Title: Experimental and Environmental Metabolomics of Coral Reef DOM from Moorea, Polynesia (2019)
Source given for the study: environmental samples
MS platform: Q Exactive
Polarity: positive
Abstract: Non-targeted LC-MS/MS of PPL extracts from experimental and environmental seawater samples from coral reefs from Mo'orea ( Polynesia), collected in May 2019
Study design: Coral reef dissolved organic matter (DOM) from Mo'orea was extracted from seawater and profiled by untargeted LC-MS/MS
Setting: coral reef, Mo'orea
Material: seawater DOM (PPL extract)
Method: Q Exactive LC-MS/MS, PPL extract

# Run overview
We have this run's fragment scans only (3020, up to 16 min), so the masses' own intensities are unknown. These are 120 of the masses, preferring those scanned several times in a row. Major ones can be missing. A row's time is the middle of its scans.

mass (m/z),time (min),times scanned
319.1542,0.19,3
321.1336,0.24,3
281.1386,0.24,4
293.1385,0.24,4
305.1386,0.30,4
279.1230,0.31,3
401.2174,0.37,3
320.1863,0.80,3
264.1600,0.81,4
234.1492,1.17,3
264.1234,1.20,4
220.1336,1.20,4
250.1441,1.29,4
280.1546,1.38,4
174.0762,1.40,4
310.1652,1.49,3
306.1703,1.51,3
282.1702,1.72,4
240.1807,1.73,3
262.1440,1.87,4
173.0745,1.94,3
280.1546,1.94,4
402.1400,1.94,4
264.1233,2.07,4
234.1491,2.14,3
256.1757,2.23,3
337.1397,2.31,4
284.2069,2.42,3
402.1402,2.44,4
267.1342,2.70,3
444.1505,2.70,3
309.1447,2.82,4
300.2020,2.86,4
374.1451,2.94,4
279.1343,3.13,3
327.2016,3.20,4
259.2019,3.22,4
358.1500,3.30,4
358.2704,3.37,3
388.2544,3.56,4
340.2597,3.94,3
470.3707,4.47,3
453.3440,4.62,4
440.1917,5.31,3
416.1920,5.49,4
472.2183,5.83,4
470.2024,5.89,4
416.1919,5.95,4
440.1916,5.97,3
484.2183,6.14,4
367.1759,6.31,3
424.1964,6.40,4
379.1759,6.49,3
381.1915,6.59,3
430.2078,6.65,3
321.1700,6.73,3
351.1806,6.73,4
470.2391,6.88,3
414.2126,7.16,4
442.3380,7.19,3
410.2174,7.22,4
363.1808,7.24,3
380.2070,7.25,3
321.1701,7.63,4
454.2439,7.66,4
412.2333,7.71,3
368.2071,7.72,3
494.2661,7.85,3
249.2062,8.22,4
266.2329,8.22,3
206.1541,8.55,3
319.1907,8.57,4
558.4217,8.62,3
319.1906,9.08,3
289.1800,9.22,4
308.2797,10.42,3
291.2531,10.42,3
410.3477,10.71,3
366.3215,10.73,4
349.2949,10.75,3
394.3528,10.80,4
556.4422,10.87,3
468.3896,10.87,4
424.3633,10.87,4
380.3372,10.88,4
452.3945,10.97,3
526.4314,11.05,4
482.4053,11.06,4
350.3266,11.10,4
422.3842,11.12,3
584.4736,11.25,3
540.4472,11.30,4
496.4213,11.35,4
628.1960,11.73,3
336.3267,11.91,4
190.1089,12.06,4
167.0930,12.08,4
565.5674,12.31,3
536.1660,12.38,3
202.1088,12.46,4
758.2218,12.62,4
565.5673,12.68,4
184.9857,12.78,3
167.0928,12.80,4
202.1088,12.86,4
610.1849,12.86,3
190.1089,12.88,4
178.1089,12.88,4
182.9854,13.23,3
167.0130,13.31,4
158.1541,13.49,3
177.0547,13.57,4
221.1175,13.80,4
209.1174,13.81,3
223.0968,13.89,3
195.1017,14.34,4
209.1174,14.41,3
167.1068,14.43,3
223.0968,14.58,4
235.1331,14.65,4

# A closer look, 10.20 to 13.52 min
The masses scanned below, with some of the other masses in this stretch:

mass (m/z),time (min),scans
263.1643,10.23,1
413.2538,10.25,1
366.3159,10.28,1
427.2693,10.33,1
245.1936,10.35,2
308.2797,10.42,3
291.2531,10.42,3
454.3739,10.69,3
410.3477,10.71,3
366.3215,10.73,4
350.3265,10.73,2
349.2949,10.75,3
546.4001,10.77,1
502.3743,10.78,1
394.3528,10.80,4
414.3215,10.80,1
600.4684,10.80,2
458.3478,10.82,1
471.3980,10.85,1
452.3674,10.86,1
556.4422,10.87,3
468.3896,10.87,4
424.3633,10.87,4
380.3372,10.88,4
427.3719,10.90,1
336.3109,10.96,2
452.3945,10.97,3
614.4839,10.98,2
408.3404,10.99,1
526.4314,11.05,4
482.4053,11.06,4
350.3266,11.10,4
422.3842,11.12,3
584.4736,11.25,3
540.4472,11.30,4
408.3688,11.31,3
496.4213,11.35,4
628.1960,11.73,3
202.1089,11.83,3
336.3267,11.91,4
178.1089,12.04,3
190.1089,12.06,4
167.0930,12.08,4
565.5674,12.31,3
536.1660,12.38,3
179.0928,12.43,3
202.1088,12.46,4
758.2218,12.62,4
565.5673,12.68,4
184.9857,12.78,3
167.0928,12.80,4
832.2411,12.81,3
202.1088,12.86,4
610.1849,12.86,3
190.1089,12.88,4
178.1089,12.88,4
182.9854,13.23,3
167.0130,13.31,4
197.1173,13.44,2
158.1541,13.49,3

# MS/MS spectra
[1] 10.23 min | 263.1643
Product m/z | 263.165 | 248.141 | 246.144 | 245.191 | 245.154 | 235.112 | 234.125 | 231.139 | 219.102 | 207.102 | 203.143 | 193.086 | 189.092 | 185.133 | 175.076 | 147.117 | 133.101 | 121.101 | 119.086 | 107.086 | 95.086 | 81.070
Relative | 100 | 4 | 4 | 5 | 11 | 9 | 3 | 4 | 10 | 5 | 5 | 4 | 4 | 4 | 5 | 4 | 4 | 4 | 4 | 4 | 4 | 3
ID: Likely formula C16H22O3 ([M+H]+, ion C16H23O3+).
Peaks:
263.165 C16H23O3+ (precursor)
248.141 C15H20O3+•
245.154 C16H21O2+ (loss of H2O)
234.125 C14H18O3+•
231.139 C15H19O2+ (loss of CH4O)
219.102 C13H15O3+ (loss of C3H8)
207.102 C12H15O3+ (loss of C4H8)
203.143 C14H19O+ (loss of C2H4O2)
193.086 C11H13O3+ (loss of C5H10)
189.092 C12H13O2+ (loss of C4H10O)
185.133 C14H17+ (loss of C2H6O3)
175.076 C11H11O2+ (loss of C5H12O)
147.117 C11H15+
133.101 C10H13+
121.101 C9H13+
119.086 C9H11+
107.086 C8H11+
95.086 C7H11+
81.070 C6H9+

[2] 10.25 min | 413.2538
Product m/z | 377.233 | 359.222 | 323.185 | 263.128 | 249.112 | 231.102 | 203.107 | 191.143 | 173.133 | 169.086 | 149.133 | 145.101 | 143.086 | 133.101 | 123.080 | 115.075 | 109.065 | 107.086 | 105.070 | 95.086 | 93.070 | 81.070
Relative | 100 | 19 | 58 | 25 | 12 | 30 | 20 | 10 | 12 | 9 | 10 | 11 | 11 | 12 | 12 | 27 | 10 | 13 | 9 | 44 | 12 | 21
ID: Likely formula C22H36O7 ([M+H]+, ion C22H37O7+).
Peaks:
377.233 C22H33O5+ (loss of 2 H2O)
359.222 C22H31O4+ (loss of 3 H2O)
323.185 C18H27O5+ (loss of C4H10O2)
203.107 C13H15O2+
191.143 C13H19O+
173.133 C13H17+
169.086 C9H13O3+
149.133 C11H17+
145.101 C11H13+
143.086 C11H11+
133.101 C10H13+
123.080 C8H11O+
115.075 C6H11O2+
109.065 C7H9O+
107.086 C8H11+
105.070 C8H9+
95.086 C7H11+
93.070 C7H9+
81.070 C6H9+

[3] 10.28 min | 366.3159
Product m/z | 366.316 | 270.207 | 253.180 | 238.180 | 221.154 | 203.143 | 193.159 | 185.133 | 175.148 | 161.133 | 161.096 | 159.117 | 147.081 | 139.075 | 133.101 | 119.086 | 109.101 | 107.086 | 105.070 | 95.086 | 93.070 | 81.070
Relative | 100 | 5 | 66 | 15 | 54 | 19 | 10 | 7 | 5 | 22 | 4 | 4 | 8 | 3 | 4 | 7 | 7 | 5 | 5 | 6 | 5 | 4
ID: Best ion formula, uncertain: C26H40N+. A better scan would help confirm this. Much of the strong signal is not assigned to this ion.

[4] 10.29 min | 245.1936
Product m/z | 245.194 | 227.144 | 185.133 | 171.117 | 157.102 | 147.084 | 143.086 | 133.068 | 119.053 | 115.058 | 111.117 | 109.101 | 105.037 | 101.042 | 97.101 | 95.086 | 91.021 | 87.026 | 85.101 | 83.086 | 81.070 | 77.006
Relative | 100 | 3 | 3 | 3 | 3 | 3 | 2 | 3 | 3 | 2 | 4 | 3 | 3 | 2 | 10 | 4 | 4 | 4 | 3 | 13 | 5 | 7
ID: Likely formula C14H28OS ([M+H]+, ion C14H29OS+).
Peaks:
245.194 C14H29OS+ (precursor)
147.084 C7H15OS+ (loss of C7H14)
133.068 C6H13OS+
119.053 C5H11OS+
115.058 C6H11S+
111.117 C8H15+
109.101 C8H13+
105.037 C4H9OS+
101.042 C5H9S+
97.101 C7H13+
95.086 C7H11+
91.021 C3H7OS+
87.026 C4H7S+
85.101 C6H13+
83.086 C6H11+
81.070 C6H9+
77.006 C2H5OS+

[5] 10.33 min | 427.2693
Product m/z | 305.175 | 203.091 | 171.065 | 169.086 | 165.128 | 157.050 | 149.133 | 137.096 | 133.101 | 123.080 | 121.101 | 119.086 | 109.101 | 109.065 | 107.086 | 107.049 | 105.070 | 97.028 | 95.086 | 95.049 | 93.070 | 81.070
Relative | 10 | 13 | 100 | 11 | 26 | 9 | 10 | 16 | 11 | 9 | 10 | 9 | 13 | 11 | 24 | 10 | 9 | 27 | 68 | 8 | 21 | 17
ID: Likely formula C23H38O7 ([M+H]+, ion C23H39O7+).
Peaks:
203.091 C9H15O5+
171.065 C8H11O4+
169.086 C9H13O3+
165.128 C11H17O+
157.050 C7H9O4+
149.133 C11H17+
137.096 C9H13O+
133.101 C10H13+
123.080 C8H11O+
121.101 C9H13+
119.086 C9H11+
109.101 C8H13+
109.065 C7H9O+
107.086 C8H11+
107.049 C7H7O+
105.070 C8H9+
97.028 C5H5O2+
95.086 C7H11+
95.049 C6H7O+
93.070 C7H9+
81.070 C6H9+

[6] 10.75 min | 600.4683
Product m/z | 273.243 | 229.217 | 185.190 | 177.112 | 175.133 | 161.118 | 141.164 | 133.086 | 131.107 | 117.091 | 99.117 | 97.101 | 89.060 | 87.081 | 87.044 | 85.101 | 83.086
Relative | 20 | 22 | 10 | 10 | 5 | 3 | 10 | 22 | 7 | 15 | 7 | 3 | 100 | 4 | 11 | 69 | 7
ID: Likely Polidocanol, CCCCCCCCCCCCOCCOCCOCCOCCOCCOCCOCCOCCOCCO or a close isomer (C30H62O10, [M+NH4]+). Class: Organooxygen compounds.
Peaks:
273.243 C16H33O3+
229.217 C14H29O2+
185.190 C12H25O+
177.112 C8H17O4+
175.133 C9H19O3+
141.164 C10H21+
133.086 C6H13O3+
131.107 C7H15O2+
117.091 C6H13O2+
99.117 C7H15+
89.060 C4H9O2+
87.044 C4H7O2+
85.101 C6H13+
83.086 C6H11+

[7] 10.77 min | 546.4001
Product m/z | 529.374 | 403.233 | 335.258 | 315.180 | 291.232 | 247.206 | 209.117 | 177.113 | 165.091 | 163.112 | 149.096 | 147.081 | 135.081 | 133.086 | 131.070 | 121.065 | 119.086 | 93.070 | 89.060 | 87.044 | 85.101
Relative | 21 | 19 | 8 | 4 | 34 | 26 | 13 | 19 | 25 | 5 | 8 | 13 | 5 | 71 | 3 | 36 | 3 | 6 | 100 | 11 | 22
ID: [M+NH4]+ of C29H52O8; a weak lead is CCCCCCCCCc1ccc(OCCOCCOCCOCCOCCOCCOCCO)cc1 or something close to it.
Peaks:
529.374 C29H53O8+ (loss of NH3)
403.233 C20H35O8+
291.232 C19H31O2+
247.206 C17H27O+
209.117 C12H17O3+
165.091 C10H13O2+
163.112 C11H15O+
149.096 C10H13O+
147.081 C10H11O+
135.081 C9H11O+
121.065 C8H9O+
93.070 C7H9+
87.044 C4H7O2+
85.101 C6H13+
Possible structures for C29H52O8 [M+NH4]+ (probability):
CCCCCCCCCc1ccc(OCCOCCOCCOCCOCCOCCOCCO)cc1 22%
CCCCCCC(C)(C)c1ccc(OCCOCCOCCOCCOCCOCCOCCO)cc1 18%
something else 60%

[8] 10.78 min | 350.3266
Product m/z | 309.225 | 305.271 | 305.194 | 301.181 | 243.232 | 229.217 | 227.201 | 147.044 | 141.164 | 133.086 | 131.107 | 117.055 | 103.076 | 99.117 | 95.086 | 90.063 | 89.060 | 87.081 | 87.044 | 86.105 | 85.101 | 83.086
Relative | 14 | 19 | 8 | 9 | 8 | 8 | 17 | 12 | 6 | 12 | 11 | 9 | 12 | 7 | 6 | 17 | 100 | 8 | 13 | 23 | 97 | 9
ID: Likely formula C19H40O4 ([M+NH4]+, ion C19H44NO4+).
Peaks:
141.164 C10H21+
131.107 C7H15O2+
117.055 C5H9O3+
103.076 C5H11O2+
99.117 C7H15+
95.086 C7H11+
87.081 C5H11O+
87.044 C4H7O2+
85.101 C6H13+
83.086 C6H11+

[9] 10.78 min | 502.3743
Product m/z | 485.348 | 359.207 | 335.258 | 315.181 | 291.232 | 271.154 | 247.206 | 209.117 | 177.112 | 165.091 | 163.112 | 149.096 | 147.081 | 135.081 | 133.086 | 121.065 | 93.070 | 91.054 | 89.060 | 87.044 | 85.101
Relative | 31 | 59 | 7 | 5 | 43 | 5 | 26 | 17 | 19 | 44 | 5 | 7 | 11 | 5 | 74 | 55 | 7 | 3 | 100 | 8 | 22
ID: Likely formula C27H48O7 ([M+NH4]+, ion C27H52NO7+).
Peaks:
485.348 C27H49O7+ (loss of NH3)
359.207 C18H31O7+
315.181 C16H27O6+
271.154 C14H23O5+
247.206 C17H27O+
209.117 C12H17O3+
165.091 C10H13O2+
163.112 C11H15O+
149.096 C10H13O+
147.081 C10H11O+
135.081 C9H11O+
121.065 C8H9O+
93.070 C7H9+
87.044 C4H7O2+
85.101 C6H13+
Possible structures for C27H48O7 [M+NH4]+ (probability):
CCCCCCC(C)(C)c1ccc(OCCOCCOCCOCCOCCOCCO)cc1 21%
CCCCCCCCCc1ccc(OCCOCCOCCOCCOCCOCCO)cc1 14%
something else 65%

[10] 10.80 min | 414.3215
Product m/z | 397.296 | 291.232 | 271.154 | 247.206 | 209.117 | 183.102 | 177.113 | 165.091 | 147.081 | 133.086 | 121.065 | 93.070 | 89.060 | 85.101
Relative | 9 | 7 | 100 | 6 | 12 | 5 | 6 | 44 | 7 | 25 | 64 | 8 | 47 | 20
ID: Likely formula C23H40O5 ([M+NH4]+, ion C23H44NO5+).
Peaks:
397.296 C23H41O5+ (loss of NH3)
271.154 C14H23O5+
209.117 C12H17O3+
183.102 C10H15O3+
165.091 C10H13O2+
147.081 C10H11O+
121.065 C8H9O+
93.070 C7H9+
85.101 C6H13+

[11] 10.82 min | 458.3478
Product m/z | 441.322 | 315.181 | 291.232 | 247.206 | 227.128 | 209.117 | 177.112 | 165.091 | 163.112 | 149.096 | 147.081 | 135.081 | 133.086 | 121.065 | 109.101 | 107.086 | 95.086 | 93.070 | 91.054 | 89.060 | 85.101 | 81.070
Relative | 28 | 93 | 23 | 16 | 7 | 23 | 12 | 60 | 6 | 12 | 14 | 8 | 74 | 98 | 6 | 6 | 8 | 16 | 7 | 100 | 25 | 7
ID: Likely formula C25H44O6 ([M+NH4]+, ion C25H48NO6+).
Peaks:
441.322 C25H45O6+ (loss of NH3)
315.181 C16H27O6+
247.206 C17H27O+
227.128 C12H19O4+
209.117 C12H17O3+
165.091 C10H13O2+
163.112 C11H15O+
149.096 C10H13O+
147.081 C10H11O+
135.081 C9H11O+
121.065 C8H9O+
109.101 C8H13+
107.086 C8H11+
95.086 C7H11+
93.070 C7H9+
91.054 C7H7+
85.101 C6H13+
81.070 C6H9+
Possible structures for C25H44O6 [M+NH4]+ (probability):
CCCCCCC(C)(C)c1ccc(OCCOCCOCCOCCOCCO)cc1 28%
CCCCCCCCCc1ccc(OCCOCCOCCOCCOCCO)cc1 14%
something else 58%

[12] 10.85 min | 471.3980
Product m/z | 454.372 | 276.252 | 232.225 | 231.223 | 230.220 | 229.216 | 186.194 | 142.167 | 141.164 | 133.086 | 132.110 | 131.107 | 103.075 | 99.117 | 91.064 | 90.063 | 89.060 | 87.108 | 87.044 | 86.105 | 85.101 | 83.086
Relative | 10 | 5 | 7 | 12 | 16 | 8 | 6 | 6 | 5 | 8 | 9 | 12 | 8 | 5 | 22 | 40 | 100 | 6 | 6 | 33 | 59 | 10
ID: By mass alone: 141.164 C10H21+, 133.086 C6H13O3+, 131.107 C7H15O2+, 103.075 C5H11O2+, 99.117 C7H15+, 89.060 C4H9O2+, 87.044 C4H7O2+, 85.101 C6H13+, 83.086 C6H11+. Commonly read as 89.060 (polyethylene glycol unit), though other structures fit.

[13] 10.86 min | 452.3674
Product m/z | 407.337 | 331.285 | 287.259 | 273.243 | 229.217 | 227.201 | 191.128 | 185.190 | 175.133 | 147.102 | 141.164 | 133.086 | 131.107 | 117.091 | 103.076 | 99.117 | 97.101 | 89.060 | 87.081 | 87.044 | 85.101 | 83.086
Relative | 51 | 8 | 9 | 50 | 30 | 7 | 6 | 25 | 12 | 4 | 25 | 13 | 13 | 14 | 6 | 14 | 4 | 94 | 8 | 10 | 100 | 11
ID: Best ion formula, uncertain: C24H51O7+. The selected precursor is its M+1 isotope peak.

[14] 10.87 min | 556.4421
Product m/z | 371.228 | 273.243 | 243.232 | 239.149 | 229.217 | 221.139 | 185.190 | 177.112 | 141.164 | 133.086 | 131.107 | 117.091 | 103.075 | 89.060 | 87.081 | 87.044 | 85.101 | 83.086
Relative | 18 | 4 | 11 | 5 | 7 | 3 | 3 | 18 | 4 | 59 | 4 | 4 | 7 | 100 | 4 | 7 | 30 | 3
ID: [M+NH4]+ of C28H58O9; a weak lead is Octaethylene glycol monododecyl ether, CCCCCCCCCCCCOCCOCCOCCOCCOCCOCCOCCOCCO or something close to it.
Peaks:
371.228 C16H35O9+
273.243 C16H33O3+
243.232 C15H31O2+
239.149 C10H23O6+
229.217 C14H29O2+
177.112 C8H17O4+
133.086 C6H13O3+
131.107 C7H15O2+
117.091 C6H13O2+
103.075 C5H11O2+
89.060 C4H9O2+
87.081 C5H11O+
87.044 C4H7O2+
85.101 C6H13+

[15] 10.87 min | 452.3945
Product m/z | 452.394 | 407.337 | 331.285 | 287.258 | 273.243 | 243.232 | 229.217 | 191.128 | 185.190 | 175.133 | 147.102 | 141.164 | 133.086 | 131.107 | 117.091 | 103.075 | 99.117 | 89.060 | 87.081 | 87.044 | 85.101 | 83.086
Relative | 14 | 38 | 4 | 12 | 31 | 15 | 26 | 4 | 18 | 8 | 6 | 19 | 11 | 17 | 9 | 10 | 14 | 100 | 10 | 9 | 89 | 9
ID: Likely formula C24H50O6 ([M+NH4]+, ion C24H54NO6+).
Peaks:
452.394 C24H54NO6+ (precursor)
407.337 C22H47O6+ (loss of C2H7N)
243.232 C15H31O2+
229.217 C14H29O2+
191.128 C9H19O4+
185.190 C12H25O+
175.133 C9H19O3+
147.102 C7H15O3+
141.164 C10H21+
131.107 C7H15O2+
117.091 C6H13O2+
103.075 C5H11O2+
99.117 C7H15+
87.081 C5H11O+
87.044 C4H7O2+
85.101 C6H13+
83.086 C6H11+

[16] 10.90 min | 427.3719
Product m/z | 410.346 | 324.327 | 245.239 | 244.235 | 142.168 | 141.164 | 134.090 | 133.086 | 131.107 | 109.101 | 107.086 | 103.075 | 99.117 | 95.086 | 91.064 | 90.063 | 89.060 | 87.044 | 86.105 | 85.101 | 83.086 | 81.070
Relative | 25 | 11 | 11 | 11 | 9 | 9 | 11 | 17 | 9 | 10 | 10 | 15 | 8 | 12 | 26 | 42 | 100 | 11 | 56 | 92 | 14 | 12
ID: Precursor loses NH3 to 410.346. By mass alone: 141.164 C10H21+, 133.086 C6H13O3+, 131.107 C7H15O2+, 109.101 C8H13+, 107.086 C8H11+, 103.075 C5H11O2+, 99.117 C7H15+, 95.086 C7H11+, 89.060 C4H9O2+, 87.044 C4H7O2+, 85.101 C6H13+, 83.086 C6H11+, 81.070 C6H9+. Commonly read as 133.086 (polyethylene glycol unit), 89.060 (polyethylene glycol unit), though other structures fit.

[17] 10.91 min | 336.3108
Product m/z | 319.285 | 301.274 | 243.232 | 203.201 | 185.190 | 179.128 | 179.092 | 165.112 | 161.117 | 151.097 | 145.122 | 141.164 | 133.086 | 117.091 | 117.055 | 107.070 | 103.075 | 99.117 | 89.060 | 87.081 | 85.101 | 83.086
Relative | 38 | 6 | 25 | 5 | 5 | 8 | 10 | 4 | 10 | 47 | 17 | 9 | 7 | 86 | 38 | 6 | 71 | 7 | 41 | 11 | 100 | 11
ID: [M+NH4]+ of C18H38O4; a weak lead is Triethylene Glycol Monododecyl Ether, CCCCCCCCCCCCOCCOCCOCCO or something close to it.
Peaks:
319.285 C18H39O4+ (loss of NH3)
301.274 C18H37O3+ (loss of H2O + NH3)
243.232 C15H31O2+
203.201 C12H27O2+
179.128 C8H19O4+
165.112 C7H17O4+
161.117 C8H17O3+
151.097 C6H15O4+
145.122 C8H17O2+
141.164 C10H21+
117.091 C6H13O2+
117.055 C5H9O3+
107.070 C4H11O3+
103.075 C5H11O2+
99.117 C7H15+
87.081 C5H11O+
85.101 C6H13+
83.086 C6H11+

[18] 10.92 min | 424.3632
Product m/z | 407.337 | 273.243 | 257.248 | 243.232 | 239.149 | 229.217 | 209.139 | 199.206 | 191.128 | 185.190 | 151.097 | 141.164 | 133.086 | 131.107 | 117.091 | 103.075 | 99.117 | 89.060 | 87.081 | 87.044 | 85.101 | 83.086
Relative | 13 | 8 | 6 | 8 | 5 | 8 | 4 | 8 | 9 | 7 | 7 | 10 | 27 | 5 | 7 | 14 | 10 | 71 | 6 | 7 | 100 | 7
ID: Likely Laureth-5, CCCCCCCCCCCCOCCOCCOCCOCCOCCO or a close isomer (C22H46O6, [M+NH4]+). Class: Organooxygen compounds.
Peaks:
407.337 C22H47O6+ (loss of NH3)
239.149 C10H23O6+
229.217 C14H29O2+
199.206 C13H27O+
191.128 C9H19O4+
185.190 C12H25O+
151.097 C6H15O4+
141.164 C10H21+
131.107 C7H15O2+
117.091 C6H13O2+
103.075 C5H11O2+
99.117 C7H15+
87.081 C5H11O+
87.044 C4H7O2+
85.101 C6H13+
83.086 C6H11+

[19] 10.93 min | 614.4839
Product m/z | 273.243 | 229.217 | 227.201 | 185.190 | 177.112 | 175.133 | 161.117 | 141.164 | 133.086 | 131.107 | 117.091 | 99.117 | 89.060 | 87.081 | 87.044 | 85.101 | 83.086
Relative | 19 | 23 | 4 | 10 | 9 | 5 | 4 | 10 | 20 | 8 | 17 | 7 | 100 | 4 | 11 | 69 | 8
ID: Likely formula C31H64O10 ([M+NH4]+, ion C31H68NO10+).
Peaks:
273.243 C16H33O3+
229.217 C14H29O2+
185.190 C12H25O+
177.112 C8H17O4+
175.133 C9H19O3+
141.164 C10H21+
133.086 C6H13O3+
131.107 C7H15O2+
117.091 C6H13O2+
99.117 C7H15+
89.060 C4H9O2+
87.044 C4H7O2+
85.101 C6H13+
83.086 C6H11+
Possible structures for C31H64O10 [M+NH4]+ (probability):
CCCCCCCCCCOCCOCCOCCOCCOCCOCCOCCOCCOCCOC(C)C 18%
something else 82%

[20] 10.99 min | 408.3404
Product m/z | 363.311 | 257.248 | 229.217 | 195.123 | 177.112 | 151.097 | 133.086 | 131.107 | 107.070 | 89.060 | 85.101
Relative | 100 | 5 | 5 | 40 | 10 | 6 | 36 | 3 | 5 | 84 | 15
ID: [M+H]+ of C22H46O6; a weak lead is Laureth-5, CCCCCCCCCCCCOCCOCCOCCOCCOCCO or something close to it. The selected precursor is its M+1 isotope peak.

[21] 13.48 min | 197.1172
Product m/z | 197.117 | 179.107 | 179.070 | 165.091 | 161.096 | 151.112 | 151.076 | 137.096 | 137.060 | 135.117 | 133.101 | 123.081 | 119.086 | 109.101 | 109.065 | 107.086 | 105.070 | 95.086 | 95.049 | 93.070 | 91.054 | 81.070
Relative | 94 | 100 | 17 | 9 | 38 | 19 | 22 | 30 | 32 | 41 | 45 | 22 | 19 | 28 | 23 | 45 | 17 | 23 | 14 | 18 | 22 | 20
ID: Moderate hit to Loliolide, CC1(C)CC(O)CC2(C)OC(=O)C=C12; C11H16O3 as [M+H]+. The formula is firmer than the structure.
Peaks:
197.117 C11H17O3+ (precursor)
179.107 C11H15O2+ (loss of H2O)
161.096 C11H13O+ (loss of 2 H2O)
151.112 C10H15O+ (loss of CH2O2)
151.076 C9H11O2+ (loss of C2H6O)
137.096 C9H13O+ (loss of C2H4O2)
137.060 C8H9O2+ (loss of C3H8O)
135.117 C10H15+ (loss of CH2O3)
133.101 C10H13+ (loss of CH2O2 + H2O)
123.081 C8H11O+ (loss of C3H6O2)
119.086 C9H11+ (loss of C2H6O3)
109.101 C8H13+ (loss of C3H4O3)
109.065 C7H9O+ (loss of C4H8O2)
107.086 C8H11+ (loss of C3H6O3)
105.070 C8H9+ (loss of C3H8O3)
95.086 C7H11+
95.049 C6H7O+
93.070 C7H9+
91.054 C7H7+
81.070 C6H9+

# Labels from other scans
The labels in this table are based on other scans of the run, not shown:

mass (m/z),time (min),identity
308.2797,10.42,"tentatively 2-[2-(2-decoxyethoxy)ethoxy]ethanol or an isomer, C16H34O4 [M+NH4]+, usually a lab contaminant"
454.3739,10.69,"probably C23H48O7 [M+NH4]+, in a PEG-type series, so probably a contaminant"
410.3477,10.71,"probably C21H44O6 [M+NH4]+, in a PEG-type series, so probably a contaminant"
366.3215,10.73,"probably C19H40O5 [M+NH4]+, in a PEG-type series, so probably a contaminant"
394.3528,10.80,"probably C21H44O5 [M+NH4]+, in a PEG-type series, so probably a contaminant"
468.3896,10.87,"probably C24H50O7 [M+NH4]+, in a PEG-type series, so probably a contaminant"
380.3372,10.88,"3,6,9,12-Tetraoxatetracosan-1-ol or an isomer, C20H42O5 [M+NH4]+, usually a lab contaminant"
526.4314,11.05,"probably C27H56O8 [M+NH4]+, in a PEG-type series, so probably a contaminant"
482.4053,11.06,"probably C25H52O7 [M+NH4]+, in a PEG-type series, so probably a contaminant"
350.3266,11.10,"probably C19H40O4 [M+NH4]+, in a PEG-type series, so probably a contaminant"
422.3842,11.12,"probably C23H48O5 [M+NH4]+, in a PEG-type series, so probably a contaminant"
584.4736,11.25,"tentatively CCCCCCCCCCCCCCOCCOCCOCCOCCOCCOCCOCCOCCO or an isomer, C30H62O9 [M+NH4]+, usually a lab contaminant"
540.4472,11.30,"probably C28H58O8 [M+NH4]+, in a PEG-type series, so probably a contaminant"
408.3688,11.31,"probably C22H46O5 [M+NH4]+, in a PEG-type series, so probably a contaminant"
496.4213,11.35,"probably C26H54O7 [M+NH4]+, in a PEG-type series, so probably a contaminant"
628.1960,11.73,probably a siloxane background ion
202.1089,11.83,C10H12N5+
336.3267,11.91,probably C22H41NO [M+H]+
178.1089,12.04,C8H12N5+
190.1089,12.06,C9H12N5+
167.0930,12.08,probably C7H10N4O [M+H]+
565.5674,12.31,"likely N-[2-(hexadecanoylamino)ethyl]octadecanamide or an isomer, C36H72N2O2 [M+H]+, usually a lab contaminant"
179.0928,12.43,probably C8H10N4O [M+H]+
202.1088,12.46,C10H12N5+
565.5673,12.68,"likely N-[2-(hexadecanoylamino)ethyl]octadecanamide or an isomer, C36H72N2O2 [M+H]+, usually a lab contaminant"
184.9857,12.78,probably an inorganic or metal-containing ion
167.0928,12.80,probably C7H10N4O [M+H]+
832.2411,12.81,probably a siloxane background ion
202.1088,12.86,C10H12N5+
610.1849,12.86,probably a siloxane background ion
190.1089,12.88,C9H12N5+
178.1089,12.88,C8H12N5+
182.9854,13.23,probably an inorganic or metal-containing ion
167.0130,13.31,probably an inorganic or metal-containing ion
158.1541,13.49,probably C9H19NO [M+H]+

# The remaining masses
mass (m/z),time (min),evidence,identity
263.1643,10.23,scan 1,probably C16H22O3 [M+H]+
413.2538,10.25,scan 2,probably C22H36O7 [M+H]+
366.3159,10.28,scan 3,tentatively C26H40N+ (the spectrum may be mixed)
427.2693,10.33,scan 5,probably C23H38O7 [M+H]+
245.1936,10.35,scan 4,probably C14H28OS [M+H]+
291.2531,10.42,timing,"probably [M+H]+ of the molecule that gives 308.2797 (tentatively 2-[2-(2-decoxyethoxy)ethoxy]ethanol or an isomer), usually a lab contaminant"
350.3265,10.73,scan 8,"probably C19H40O4 [M+NH4]+, in a PEG-type series, so probably a contaminant"
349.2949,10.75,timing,"probably [M+H]+ of the molecule that gives 366.3215 (C19H40O5), in a PEG-type series, so probably a contaminant"
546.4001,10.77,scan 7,"tentatively CCCCCCCCCc1ccc(OCCOCCOCCOCCOCCOCCOCCO)cc1 or an isomer, C29H52O8 [M+NH4]+, usually a lab contaminant"
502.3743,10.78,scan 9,"probably C27H48O7 [M+NH4]+, in a PEG-type series, so probably a contaminant"
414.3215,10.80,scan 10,"probably C23H40O5 [M+NH4]+, in a PEG-type series, so probably a contaminant"
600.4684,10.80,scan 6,"likely Polidocanol or an isomer, C30H62O10 [M+NH4]+, usually a lab contaminant"
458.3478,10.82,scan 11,"probably C25H44O6 [M+NH4]+, in a PEG-type series, so probably a contaminant"
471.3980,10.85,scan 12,unknown
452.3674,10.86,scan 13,perhaps an isotope peak of C24H51O7+
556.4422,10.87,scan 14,"tentatively Octaethylene glycol monododecyl ether or an isomer, C28H58O9 [M+NH4]+, usually a lab contaminant"
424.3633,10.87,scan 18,"likely Laureth-5 or an isomer, C22H46O6 [M+NH4]+, usually a lab contaminant"
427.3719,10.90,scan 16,unknown
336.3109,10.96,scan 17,"tentatively Triethylene Glycol Monododecyl Ether or an isomer, C18H38O4 [M+NH4]+, usually a lab contaminant"
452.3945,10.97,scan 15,"probably C24H50O6 [M+NH4]+, in a PEG-type series, so probably a contaminant"
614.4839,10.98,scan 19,"probably C31H64O10 [M+NH4]+, in a PEG-type series, so probably a contaminant"
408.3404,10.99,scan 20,perhaps an isotope peak of C22H47O6+
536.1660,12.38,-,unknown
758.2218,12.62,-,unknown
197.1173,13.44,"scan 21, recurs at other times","tentatively Loliolide or an isomer, C11H16O3 [M+H]+ (perhaps background, or a peak's tail)"

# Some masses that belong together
- At 10.42 min, 2 masses probably come from one molecule, tentatively 2-[2-(2-decoxyethoxy)ethoxy]ethanol or an isomer (C16H34O4), usually a lab contaminant: 308.2797 [M+NH4]+ and 291.2531 [M+H]+.
- At 10.73 min, 2 masses probably come from one molecule, C19H40O5, in a PEG-type series, so probably a contaminant: 366.3215 [M+NH4]+ and 349.2949 [M+H]+.